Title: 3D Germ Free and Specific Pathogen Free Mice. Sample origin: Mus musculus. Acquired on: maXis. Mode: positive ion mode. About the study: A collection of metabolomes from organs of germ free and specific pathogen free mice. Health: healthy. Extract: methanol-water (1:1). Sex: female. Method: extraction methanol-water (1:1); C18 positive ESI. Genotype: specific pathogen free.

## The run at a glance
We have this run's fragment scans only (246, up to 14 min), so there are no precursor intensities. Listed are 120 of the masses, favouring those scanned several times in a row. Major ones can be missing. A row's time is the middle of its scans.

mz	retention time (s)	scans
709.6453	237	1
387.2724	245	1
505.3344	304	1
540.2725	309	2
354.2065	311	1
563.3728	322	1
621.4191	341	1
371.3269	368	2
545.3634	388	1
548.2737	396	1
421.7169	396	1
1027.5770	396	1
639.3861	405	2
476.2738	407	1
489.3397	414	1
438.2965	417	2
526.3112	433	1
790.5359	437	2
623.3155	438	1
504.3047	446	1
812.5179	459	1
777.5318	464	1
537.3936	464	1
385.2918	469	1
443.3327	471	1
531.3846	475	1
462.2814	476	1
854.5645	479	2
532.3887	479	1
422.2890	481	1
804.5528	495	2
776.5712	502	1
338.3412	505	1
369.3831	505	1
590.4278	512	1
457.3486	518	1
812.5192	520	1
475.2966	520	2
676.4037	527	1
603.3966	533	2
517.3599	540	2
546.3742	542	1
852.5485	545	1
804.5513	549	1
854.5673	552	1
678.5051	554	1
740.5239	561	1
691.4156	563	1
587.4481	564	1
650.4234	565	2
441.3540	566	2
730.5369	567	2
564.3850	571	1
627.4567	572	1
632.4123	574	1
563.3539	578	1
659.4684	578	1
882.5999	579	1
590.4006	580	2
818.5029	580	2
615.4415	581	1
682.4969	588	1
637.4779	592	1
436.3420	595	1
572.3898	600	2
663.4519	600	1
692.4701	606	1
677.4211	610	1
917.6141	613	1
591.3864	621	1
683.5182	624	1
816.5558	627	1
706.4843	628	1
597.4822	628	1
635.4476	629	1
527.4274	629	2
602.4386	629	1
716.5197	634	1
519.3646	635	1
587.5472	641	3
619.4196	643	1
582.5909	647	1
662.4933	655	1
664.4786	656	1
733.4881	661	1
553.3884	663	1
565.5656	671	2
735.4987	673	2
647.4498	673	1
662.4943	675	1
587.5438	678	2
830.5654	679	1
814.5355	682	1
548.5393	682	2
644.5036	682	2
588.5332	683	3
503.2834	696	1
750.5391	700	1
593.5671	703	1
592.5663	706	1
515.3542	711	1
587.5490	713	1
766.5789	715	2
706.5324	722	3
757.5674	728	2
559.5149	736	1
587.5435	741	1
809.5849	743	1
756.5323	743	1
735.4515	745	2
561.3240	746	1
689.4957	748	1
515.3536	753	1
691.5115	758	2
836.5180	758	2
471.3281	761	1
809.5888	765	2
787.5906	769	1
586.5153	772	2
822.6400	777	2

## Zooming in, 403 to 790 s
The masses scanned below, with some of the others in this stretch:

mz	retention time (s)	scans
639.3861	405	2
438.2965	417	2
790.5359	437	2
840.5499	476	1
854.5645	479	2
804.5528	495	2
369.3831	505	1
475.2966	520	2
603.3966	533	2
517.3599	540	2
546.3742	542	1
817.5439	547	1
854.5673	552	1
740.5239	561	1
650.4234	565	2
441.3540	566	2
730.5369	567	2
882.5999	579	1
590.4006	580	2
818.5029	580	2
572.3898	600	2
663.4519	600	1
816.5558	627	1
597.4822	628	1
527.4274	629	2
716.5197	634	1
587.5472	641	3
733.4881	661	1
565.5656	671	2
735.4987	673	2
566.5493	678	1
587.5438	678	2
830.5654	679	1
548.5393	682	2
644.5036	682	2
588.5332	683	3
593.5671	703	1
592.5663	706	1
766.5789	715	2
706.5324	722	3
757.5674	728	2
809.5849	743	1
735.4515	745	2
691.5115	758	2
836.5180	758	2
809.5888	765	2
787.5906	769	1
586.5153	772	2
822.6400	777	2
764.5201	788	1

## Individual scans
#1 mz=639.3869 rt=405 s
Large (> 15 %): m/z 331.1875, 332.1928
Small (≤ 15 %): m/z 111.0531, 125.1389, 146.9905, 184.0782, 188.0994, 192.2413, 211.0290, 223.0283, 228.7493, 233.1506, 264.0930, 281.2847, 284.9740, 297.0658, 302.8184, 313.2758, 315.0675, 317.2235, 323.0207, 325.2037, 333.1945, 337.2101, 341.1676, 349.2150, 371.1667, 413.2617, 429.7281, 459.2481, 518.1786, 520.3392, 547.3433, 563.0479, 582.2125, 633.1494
Tentative composition C36H56NaO8+. This scan alone may not settle the call.
Peak formulas, by exact mass: 233.1506 = C13H22NaO2+; 281.2847 = C19H37O+; 331.1875 = C18H28NaO4+; 371.1667 = C16H28NaO8+; 547.3433 = C35H47O5+

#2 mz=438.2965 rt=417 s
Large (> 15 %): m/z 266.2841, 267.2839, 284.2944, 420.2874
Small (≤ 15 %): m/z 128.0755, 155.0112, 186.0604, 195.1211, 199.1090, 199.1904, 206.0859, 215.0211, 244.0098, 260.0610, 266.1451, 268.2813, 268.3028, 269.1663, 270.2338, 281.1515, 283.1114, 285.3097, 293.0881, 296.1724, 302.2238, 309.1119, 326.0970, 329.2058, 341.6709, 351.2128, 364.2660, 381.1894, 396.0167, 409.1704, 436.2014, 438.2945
The ion is C21H45NO6P+.
Peak formulas, by exact mass: 155.0112 = C3H8O5P+; 199.1090 = C7H20O4P+; 266.2841 = C18H36N+; 281.1515 = C12H26O5P+; 284.2944 = C18H38NO+; 420.2874 = C21H43NO5P+ (loss of H2O); 438.2945 = C21H45NO6P+ precursor

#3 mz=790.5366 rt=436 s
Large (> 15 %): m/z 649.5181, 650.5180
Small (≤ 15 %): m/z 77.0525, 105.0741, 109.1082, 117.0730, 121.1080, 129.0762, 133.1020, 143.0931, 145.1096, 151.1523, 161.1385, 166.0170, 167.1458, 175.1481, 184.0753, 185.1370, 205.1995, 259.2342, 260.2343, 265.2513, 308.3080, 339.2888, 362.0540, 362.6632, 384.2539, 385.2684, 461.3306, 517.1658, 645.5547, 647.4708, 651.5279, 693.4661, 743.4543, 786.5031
The ion is C45H77NO8P+. Likely class: Glycerophospholipids.
Peak formulas, by exact mass: 133.1020 = C10H13+; 175.1481 = C13H19+; 184.0753 = C12H10NO+; 265.2513 = C18H33O+; 339.2888 = C21H39O3+; 384.2539 = C24H34NO3+; 647.4708 = C42H63O5+; 649.5181 = C43H69O4+; 693.4661 = C43H66O5P+

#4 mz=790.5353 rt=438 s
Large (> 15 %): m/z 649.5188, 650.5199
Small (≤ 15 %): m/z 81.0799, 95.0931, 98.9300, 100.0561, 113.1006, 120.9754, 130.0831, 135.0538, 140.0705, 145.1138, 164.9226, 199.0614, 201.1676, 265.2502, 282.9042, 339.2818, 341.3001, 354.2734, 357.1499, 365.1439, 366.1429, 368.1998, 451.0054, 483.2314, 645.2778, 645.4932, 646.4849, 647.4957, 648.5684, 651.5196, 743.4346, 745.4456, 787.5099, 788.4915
PE 40:7, C45H76NO8P, [M+H]+; phosphatidylethanolamine by its class-specific fragments.
Peak formulas, by exact mass: 140.0705 = C7H10NO2+; 357.1499 = C24H21O3+; 646.4849 = C42H64NO4+; 649.5188 = C43H69O4+

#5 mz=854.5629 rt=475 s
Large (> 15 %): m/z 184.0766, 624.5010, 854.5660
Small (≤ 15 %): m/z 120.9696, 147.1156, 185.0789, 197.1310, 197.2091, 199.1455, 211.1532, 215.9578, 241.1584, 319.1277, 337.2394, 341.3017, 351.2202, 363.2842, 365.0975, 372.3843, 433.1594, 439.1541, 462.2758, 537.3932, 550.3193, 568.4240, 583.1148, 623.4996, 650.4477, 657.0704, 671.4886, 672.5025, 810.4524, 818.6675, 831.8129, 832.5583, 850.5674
Tentative composition C50H81NO8P+. This scan alone may not settle the call.
Peak formulas, by exact mass: 184.0766 = C12H10NO+; 197.1310 = C8H22O3P+; 241.1584 = C17H21O+; 372.3843 = C23H50NO2+; 462.2758 = C26H41NO4P+; 624.5010 = C40H66NO4+; 650.4477 = C41H63O4P+•; 854.5660 = C50H81NO8P+ precursor

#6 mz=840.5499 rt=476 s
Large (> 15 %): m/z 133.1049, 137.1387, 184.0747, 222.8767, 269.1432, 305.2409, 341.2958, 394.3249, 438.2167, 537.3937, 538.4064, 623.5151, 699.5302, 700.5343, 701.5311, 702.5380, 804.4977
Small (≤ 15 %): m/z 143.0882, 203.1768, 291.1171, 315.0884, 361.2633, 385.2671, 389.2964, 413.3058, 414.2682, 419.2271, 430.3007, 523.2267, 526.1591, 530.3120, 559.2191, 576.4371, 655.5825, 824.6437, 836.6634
Tentative composition C49H79NO8P+. This scan alone may not settle the call.
Peak formulas, by exact mass: 184.0747 = C12H10NO+; 291.1171 = C23H15+; 413.3058 = C27H41O3+; 538.4064 = C38H52NO+; 576.4371 = C31H63NO6P+; 655.5825 = C47H75O+

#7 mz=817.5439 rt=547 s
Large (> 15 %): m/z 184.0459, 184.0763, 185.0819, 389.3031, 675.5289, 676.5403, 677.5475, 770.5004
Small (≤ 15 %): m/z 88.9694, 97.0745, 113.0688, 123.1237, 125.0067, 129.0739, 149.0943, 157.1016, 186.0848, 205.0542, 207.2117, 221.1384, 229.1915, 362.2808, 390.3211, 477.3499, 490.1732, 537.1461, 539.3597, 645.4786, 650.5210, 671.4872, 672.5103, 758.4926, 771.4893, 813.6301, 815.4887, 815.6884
Mass differences fit C6H10O4 to 671.4872. Low-mass fragments fit 157.1016 C12H13+. Formula: undetermined. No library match.

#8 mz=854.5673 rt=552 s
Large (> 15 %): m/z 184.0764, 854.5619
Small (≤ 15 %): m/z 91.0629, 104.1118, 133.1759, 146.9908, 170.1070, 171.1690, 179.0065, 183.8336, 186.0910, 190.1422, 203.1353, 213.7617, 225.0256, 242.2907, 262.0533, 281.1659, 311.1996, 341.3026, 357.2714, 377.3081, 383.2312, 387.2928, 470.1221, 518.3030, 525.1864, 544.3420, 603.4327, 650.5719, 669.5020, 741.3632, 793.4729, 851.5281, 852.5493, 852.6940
Likely the lipid PC 42:10 (C50H80NO8P, [M+H]+).
Peak formulas, by exact mass: 184.0764 = C12H10NO+; 186.0910 = C12H12NO+; 518.3030 = C29H45NO5P+; 650.5719 = C40H76NO5+; 854.5619 = C50H81NO8P+ precursor

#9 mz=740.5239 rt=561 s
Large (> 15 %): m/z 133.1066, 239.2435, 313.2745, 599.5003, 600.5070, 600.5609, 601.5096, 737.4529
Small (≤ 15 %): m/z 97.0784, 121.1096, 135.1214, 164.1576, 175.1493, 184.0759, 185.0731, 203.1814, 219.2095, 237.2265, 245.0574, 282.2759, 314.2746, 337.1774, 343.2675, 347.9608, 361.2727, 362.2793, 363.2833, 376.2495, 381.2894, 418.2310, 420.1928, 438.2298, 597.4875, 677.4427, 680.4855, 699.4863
The ion is C41H75NO8P+. Likely class: Glycerophospholipids.
Peak formulas, by exact mass: 184.0759 = C12H10NO+; 219.2095 = C16H27+; 245.0574 = C10H14O5P+; 313.2745 = C19H37O3+; 337.1774 = C15H30O6P+; 361.2727 = C23H37O3+; 376.2495 = C22H34NO4+; 599.5003 = C39H67O4+

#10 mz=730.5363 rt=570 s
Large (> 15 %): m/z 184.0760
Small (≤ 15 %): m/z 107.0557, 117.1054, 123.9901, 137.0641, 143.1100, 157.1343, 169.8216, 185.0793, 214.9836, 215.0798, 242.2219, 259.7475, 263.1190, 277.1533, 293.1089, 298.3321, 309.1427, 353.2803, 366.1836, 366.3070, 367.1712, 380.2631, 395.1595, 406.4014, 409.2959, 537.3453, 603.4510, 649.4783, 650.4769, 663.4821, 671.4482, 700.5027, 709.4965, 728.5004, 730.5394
C40H77NO8P+; most likely C40H76NO8P as [M+H]+. No structure assigned. Likely class: Glycerophospholipids.
Peak formulas, by exact mass: 184.0760 = C12H10NO+; 409.2959 = C24H41O5+; 650.4769 = C34H69NO8P+ (loss of C6H8); 730.5394 = C40H77NO8P+ precursor

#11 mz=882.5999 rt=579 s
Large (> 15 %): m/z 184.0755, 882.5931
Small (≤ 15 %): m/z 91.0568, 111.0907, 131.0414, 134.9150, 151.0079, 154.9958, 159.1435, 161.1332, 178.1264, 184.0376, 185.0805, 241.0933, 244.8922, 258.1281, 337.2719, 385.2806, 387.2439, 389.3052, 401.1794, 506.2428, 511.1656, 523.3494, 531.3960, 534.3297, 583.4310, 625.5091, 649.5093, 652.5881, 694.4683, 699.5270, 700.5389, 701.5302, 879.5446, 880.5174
C52H85NO8P+; most likely C52H84NO8P as [M+H]+. No structure assigned. Likely class: Glycerophospholipids.
Peak formulas, by exact mass: 184.0755 = C12H10NO+; 389.3052 = C25H41O3+; 882.5931 = C52H85NO8P+ precursor

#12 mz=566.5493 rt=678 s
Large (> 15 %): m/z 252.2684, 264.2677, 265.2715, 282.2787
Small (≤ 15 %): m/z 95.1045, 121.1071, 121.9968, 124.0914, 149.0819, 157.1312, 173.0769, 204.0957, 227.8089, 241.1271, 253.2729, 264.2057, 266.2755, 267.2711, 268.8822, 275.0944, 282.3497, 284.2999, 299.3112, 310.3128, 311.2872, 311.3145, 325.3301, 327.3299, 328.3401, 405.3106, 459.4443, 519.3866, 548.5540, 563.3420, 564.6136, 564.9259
Cer 18:1;O2/18:0, C36H71NO3, [M+H]+; ceramide by its class-specific fragments.
Peak formulas, by exact mass: 252.2684 = C17H34N+; 264.2677 = C18H34N+; 282.2787 = C18H36NO+

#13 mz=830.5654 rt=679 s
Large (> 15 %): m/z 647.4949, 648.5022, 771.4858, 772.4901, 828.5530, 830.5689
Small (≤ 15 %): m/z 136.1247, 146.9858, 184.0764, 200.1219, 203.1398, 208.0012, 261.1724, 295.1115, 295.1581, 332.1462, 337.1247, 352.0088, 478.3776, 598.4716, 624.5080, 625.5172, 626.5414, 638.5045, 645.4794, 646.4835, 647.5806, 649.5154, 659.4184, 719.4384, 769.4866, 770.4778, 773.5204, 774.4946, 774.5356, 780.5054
Likely the lipid PC O-38:6;O (C46H82NO8P, [M+Na]+).
Peak formulas, by exact mass: 184.0764 = C12H10NO+; 203.1398 = C12H20NaO+; 261.1724 = C16H23NO2+•; 295.1115 = C22H15O+; 772.4901 = C42H72NNaO8P+ (loss of C4H10); 830.5689 = C46H82NNaO8P+ precursor

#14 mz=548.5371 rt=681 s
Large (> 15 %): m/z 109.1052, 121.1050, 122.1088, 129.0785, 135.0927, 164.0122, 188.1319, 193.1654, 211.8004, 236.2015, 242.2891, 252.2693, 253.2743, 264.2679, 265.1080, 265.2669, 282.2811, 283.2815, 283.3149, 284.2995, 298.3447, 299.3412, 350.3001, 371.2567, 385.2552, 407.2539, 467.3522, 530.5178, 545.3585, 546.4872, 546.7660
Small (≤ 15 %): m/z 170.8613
The fragments point to ceramide: Cer 18:1;O2/18:0, C36H71NO3, [M+H-H2O]+.
Peak formulas, by exact mass: 236.2015 = C15H26NO+; 252.2693 = C17H34N+; 264.2679 = C18H34N+

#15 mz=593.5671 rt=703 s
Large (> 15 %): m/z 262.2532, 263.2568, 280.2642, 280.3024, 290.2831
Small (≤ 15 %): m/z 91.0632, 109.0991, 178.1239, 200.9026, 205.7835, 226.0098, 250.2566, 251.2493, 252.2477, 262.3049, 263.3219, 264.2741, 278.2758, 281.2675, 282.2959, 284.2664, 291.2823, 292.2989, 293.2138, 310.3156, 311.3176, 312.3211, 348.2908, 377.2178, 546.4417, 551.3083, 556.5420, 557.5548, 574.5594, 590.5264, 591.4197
Tentative composition C38H74NO3+. The selected precursor is its M+1 isotope peak.

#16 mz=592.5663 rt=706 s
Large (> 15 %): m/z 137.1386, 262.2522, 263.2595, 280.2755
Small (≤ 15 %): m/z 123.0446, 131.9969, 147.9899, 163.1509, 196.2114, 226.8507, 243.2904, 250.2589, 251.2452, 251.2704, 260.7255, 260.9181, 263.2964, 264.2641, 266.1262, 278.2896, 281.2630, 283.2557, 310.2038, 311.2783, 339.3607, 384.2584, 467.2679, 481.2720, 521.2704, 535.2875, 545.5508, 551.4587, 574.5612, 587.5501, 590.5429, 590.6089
Tentatively the lipid Cer 38:2;O2 (C38H73NO3, [M+H]+). Some main peaks are unassigned, so the spectrum may be mixed.

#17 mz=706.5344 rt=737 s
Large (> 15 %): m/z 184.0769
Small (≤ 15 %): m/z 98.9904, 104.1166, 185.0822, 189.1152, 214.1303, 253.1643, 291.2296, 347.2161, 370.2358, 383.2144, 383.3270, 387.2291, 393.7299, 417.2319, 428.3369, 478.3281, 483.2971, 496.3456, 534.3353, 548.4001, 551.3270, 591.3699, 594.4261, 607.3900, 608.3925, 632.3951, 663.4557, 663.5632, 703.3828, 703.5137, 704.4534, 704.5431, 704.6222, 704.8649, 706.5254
Tentative composition C38H77NO8P+.

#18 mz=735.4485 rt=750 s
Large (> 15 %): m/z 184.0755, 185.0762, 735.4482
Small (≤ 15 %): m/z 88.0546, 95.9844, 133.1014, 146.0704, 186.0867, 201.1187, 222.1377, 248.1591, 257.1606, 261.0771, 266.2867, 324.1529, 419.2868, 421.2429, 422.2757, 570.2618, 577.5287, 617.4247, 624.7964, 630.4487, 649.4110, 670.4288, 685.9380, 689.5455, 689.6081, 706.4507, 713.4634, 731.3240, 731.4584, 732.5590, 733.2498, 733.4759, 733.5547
Low-mass fragments fit 146.0704 C8H8N3+, 133.1014 C10H13+. Formula: undetermined. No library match.

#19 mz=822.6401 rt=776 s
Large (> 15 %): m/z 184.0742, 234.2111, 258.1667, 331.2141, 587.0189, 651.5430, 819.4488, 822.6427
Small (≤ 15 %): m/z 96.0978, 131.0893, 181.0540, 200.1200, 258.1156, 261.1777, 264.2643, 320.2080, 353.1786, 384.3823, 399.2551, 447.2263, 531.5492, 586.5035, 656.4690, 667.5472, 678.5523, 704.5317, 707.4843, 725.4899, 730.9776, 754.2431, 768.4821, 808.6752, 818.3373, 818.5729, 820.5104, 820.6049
Lipid: PC O-40:5 (C48H88NO7P, [M+H]+).
Peak formulas, by exact mass: 184.0742 = C5H15NO4P+; 331.2141 = C20H29NO3+•; 384.3823 = C24H50NO2+; 531.5492 = C37H71O+; 656.4690 = C36H67NO7P+; 704.5317 = C46H73O3P+•; 822.6427 = C48H89NO7P+ precursor

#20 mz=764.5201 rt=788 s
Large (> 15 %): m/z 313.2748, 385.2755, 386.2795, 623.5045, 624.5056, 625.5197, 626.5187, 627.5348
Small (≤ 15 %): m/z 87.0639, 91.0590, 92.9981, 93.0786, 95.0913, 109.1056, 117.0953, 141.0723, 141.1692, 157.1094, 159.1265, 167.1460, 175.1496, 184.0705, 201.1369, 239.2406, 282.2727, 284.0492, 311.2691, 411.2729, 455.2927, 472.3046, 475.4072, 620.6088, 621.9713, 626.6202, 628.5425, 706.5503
Tentative composition C43H75NO8P+. Likely class: Glycerophospholipids.
Peak formulas, by exact mass: 313.2748 = C19H37O3+; 385.2755 = C25H37O3+; 386.2795 = C21H41NO3P+; 455.2927 = C25H44O5P+; 623.5045 = C41H67O4+; 625.5197 = C41H69O4+; 627.5348 = C41H71O4+

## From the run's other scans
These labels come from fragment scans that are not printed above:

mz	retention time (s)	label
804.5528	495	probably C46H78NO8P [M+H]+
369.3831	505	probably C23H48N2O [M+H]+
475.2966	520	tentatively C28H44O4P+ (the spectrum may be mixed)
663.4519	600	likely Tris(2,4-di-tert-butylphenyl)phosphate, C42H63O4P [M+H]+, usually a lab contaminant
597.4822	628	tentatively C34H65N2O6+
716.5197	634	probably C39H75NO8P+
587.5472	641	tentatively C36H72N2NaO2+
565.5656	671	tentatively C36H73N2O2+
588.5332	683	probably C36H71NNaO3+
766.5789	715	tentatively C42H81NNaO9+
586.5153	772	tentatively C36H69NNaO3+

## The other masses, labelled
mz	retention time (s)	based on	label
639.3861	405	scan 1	tentatively C36H56NaO8+
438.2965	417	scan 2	C21H45NO6P+
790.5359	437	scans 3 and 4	PE 40:7, C45H76NO8P [M+H]+
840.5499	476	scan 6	tentatively C49H79NO8P+
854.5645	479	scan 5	tentatively C50H81NO8P+
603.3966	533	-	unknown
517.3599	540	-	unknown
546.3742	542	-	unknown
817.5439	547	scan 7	unknown
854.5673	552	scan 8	likely PC 42:10, C50H80NO8P [M+H]+
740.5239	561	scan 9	C41H75NO8P+
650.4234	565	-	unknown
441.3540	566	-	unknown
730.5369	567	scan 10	probably C40H76NO8P [M+H]+
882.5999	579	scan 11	probably C52H84NO8P [M+H]+
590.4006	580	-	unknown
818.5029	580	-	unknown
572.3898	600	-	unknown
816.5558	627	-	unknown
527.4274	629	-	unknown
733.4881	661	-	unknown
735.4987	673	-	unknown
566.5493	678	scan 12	Cer 18:1;O2/18:0, C36H71NO3 [M+H]+
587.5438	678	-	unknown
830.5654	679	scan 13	likely PC O-38:6;O, C46H82NO8P [M+Na]+
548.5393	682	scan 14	Cer 18:1;O2/18:0, C36H71NO3 [M+H-H2O]+
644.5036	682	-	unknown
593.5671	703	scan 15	perhaps an isotope peak of C38H74NO3+
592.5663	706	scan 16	tentatively Cer 38:2;O2, C38H73NO3 [M+H]+ (the spectrum may be mixed)
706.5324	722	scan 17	tentatively C38H77NO8P+
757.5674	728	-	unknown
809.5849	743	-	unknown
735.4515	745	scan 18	unknown
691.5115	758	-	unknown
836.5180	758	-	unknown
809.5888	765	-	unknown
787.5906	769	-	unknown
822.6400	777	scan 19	PC O-40:5, C48H88NO7P [M+H]+
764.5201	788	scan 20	tentatively C43H75NO8P+